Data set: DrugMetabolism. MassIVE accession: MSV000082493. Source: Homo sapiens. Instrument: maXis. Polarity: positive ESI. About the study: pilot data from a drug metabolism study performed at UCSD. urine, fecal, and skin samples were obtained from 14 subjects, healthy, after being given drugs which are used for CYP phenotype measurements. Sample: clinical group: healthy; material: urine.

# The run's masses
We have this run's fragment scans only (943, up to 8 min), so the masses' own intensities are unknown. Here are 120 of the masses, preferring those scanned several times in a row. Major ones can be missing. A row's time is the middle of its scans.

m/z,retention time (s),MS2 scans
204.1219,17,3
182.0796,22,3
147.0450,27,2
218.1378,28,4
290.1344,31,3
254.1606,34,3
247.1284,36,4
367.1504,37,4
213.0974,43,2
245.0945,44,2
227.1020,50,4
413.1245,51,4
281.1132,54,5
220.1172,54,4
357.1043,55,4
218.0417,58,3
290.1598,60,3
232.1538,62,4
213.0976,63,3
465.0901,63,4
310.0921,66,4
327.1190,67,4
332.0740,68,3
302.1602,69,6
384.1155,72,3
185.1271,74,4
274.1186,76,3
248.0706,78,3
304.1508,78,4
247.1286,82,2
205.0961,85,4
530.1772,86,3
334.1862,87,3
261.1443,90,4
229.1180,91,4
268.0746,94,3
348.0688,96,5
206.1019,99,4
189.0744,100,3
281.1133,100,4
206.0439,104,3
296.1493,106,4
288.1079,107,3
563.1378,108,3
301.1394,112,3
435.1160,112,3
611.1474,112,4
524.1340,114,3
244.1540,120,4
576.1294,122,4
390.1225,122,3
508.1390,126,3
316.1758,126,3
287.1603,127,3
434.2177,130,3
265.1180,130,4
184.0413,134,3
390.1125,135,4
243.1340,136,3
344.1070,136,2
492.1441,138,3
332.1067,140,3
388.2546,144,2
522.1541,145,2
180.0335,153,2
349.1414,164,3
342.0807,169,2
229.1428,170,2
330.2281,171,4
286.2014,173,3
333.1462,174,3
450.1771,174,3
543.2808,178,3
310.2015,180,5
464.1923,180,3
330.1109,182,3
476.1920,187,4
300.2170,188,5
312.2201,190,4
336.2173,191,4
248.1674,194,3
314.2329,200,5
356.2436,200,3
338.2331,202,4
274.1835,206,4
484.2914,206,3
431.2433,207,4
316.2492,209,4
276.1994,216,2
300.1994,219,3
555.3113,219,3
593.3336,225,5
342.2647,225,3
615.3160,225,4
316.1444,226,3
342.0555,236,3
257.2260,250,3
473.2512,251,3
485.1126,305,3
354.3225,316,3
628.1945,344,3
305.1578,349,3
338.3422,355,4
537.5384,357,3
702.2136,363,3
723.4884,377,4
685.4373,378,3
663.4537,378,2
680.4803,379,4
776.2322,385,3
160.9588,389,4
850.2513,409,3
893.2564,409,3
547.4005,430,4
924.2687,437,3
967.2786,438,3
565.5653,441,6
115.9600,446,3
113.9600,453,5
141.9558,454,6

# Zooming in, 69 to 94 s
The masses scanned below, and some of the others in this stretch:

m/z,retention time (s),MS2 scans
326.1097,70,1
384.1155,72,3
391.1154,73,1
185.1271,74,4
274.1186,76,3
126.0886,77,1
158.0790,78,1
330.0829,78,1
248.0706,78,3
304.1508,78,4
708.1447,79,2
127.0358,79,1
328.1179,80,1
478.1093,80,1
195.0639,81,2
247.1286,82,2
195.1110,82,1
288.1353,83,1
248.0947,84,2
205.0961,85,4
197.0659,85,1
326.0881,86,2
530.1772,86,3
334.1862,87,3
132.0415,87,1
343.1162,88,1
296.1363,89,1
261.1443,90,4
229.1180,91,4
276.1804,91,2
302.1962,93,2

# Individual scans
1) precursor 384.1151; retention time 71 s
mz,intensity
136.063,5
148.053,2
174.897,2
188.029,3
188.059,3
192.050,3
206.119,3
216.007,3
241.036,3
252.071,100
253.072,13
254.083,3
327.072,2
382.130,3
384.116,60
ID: Level 3: C14H17N5O8 | [M+H]+ | S-N6-succinyladenosine or isomer | O=C(O)CC(Nc1ncnc2c1ncn2C1OC(CO)C(O)C1O)C(=O)O. Compound class: Nucleosides, nucleotides, and analogues / Purine nucleosides.
Assigned peaks: 252.071 C9H10N5O4+ loss of C5H8O4; 384.116 C14H18N5O8+ precursor

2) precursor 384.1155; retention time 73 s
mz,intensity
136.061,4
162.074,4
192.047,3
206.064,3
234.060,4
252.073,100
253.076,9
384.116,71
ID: C14H17N5O8, seen as [M+H]+. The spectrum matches S-N6-succinyladenosine, OC1C(CO)OC(n2cnc3c(NC(CC(=O)O)C(=O)O)ncnc32)C1O (MSI level 2). Class: Nucleosides, nucleotides, and analogues / Purine nucleosides.
Assigned peaks: 136.061 C5H6N5+ protonated adenine; 384.116 C14H18N5O8+ precursor

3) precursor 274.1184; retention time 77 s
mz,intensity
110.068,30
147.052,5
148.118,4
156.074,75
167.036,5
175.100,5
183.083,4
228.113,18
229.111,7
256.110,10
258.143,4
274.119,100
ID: Composition C14H16N3O3+; not identified further. A better scan would help confirm this.

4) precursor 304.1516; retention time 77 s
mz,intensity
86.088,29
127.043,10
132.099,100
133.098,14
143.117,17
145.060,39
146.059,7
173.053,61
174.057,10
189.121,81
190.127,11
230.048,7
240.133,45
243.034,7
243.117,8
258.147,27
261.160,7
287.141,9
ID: Mass differences fit CH2O2 to 258.147. No confident formula. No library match.

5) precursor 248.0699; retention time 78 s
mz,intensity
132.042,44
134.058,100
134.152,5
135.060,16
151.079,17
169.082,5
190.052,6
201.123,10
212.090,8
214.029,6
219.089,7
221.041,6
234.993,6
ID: Formula candidates: C8H14N3O4S+, score 0.09. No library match.

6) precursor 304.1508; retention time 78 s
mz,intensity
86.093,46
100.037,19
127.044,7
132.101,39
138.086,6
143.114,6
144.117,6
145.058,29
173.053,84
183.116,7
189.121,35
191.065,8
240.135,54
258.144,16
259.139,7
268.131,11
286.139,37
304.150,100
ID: Composition C12H22N3O6+; not identified further. A better scan would help confirm this.

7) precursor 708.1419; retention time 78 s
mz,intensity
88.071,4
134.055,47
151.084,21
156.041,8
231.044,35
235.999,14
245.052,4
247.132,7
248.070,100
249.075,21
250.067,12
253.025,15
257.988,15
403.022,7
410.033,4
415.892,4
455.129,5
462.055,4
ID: Formula candidates: C22H36N3O19P2+, score 0.33. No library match.

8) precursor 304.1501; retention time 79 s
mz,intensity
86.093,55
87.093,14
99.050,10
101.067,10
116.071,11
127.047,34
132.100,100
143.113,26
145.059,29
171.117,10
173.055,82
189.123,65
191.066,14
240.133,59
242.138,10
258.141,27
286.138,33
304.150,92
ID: C12H22N3O6+; most likely C12H21N3O6 as [M+H]+. No structure assigned.

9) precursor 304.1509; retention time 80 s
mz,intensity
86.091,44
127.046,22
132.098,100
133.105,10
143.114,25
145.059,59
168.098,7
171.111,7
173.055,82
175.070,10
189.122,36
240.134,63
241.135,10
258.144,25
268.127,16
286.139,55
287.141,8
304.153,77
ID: Mass differences fit H2O to 286.139, CH2O2 to 258.144, CH2O2 + H2O to 240.134. Low-mass fragments fit 173.055 C6H9N2O4+. No confident formula. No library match.

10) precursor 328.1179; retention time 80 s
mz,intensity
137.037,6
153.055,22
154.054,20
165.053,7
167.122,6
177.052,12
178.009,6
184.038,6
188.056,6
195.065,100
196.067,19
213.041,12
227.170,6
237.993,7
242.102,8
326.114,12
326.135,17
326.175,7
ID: Tentative composition C18H18NO5+.
Assigned peaks: 153.055 C8H9O3+ loss of C10H9NO2; 184.038 C11H6NO2+ loss of C7H12O3; 195.065 C10H11O4+ loss of C8H7NO; 213.041 C12H7NO3+•

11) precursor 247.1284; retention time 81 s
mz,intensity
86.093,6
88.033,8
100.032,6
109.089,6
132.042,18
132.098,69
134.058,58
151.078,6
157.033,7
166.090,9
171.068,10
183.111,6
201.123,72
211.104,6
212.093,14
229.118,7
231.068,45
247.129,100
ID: Tentative composition C10H19N2O5+.

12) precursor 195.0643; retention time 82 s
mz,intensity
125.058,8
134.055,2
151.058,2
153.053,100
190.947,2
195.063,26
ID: Composition C10H11O4+; not identified further. A better scan would help confirm this. Some main peaks are unassigned, so the spectrum may be mixed.

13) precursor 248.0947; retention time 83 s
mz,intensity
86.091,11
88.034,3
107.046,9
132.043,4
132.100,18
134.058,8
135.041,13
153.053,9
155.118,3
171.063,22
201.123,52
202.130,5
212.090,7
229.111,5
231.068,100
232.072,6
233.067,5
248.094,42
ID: Tentative composition C10H18NO4S+. A better scan would help confirm this.

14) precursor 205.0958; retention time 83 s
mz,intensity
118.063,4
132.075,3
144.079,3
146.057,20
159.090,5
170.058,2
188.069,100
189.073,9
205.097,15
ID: Tentative composition C11H13N2O2+. A better scan would help confirm this.
Assigned peaks: 159.090 C10H11N2+ loss of CH2O2; 188.069 C11H10NO2+ loss of NH3; 205.097 C11H13N2O2+ precursor

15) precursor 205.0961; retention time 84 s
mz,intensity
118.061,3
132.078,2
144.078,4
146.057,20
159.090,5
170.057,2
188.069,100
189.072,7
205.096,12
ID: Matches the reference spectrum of Tryptophan. Formula C11H12N2O2, ion [M+H]+, structure NC(Cc1c[nH]c2ccccc12)C(=O)O. The isomer O=C(O)CNCc1c[nH]c2ccccc12 fits about as well. Compound class: Indoles and derivatives.
Assigned peaks: 188.069 C11H10NO2+ loss of NH3; 205.096 C11H13N2O2+ precursor

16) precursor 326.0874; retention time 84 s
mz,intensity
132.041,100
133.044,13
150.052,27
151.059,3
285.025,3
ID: Tentative composition C14H16NO8+. Class: Organooxygen compounds.

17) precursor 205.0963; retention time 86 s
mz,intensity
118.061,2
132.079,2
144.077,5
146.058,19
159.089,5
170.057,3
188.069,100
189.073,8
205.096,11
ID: Tentative composition C11H13N2O2+. A better scan would help confirm this.
Assigned peaks: 188.069 C11H10NO2+ loss of NH3; 205.096 C11H13N2O2+ precursor

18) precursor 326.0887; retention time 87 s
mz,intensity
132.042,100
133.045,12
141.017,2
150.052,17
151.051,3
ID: Tentative composition C14H16NO8+. Class: Organooxygen compounds.

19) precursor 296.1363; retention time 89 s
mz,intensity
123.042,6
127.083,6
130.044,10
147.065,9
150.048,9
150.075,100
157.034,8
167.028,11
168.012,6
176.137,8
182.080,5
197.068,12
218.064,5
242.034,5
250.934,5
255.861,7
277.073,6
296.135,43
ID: No confident formula. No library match.

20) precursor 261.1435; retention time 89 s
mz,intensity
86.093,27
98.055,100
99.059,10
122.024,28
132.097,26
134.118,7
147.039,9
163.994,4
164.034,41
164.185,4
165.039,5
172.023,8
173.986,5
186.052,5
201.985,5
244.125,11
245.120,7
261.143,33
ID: Composition C11H21N2O5+; not identified further. A better scan would help confirm this. Some main peaks are unassigned, so the spectrum may be mixed.

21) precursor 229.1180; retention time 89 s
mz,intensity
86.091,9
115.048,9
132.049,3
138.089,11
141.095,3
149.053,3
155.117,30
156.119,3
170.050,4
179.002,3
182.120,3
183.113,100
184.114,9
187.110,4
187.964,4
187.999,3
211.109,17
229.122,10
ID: C10H17N2O4+; most likely C10H16N2O4 as [M+H]+. No structure assigned.
Assigned peaks: 155.117 C8H15N2O+ loss of C2H2O3; 183.113 C9H15N2O2+ loss of CH2O2

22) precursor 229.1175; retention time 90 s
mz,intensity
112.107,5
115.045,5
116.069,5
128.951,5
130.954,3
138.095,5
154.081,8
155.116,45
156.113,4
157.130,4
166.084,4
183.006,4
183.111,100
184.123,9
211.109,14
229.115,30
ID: Tentative composition C10H17N2O4+.
Assigned peaks: 116.069 C5H10NO2+ loss of C5H7NO2; 183.111 C9H15N2O2+ loss of CH2O2; 229.115 C10H17N2O4+ precursor

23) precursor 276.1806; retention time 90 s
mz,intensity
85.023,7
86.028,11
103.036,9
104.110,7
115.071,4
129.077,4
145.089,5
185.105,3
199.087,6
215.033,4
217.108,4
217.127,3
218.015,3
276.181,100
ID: Composition C13H26NO5+; not identified further. A better scan would help confirm this.

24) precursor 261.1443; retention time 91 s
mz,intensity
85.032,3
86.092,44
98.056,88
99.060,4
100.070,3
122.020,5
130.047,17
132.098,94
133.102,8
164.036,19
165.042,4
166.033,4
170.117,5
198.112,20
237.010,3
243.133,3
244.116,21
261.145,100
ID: Composition C11H21N2O5+; not identified further.

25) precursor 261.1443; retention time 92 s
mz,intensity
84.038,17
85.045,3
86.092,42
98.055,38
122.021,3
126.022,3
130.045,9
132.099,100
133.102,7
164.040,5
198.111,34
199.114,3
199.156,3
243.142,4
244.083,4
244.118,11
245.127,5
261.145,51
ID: Composition C11H21N2O5+; not identified further. A better scan would help confirm this.

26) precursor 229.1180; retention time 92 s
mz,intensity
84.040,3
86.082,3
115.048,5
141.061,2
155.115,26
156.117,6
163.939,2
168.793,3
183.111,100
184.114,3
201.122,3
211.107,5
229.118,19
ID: C10H17N2O4+; most likely C10H16N2O4 as [M+H]+. No structure assigned.

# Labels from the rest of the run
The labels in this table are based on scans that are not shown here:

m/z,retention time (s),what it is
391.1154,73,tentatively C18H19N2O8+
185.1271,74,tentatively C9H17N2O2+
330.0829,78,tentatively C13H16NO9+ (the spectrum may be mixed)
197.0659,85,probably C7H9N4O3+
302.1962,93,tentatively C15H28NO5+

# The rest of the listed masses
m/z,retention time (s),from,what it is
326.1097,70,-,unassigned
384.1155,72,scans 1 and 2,"putatively S-N6-succinyladenosine, C14H17N5O8 [M+H]+"
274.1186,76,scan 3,probably C14H16N3O3+
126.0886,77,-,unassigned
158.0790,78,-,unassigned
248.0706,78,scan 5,unassigned
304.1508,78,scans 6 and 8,probably C12H21N3O6 [M+H]+
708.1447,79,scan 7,unassigned
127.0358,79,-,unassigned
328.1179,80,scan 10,tentatively C18H18NO5+
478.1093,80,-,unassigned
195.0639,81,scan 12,probably C10H11O4+ (the spectrum may be mixed)
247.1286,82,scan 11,tentatively C10H19N2O5+
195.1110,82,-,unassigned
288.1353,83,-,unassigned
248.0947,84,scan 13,tentatively C10H18NO4S+
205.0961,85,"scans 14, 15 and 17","putatively Tryptophan or an isomer, C11H12N2O2 [M+H]+"
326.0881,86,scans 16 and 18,tentatively C14H16NO8+
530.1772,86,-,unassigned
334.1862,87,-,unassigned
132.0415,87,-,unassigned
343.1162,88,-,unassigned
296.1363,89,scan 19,unassigned
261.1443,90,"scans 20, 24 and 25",probably C11H21N2O5+ (the spectrum may be mixed)
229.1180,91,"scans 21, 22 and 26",probably C10H16N2O4 [M+H]+
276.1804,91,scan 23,probably C13H26NO5+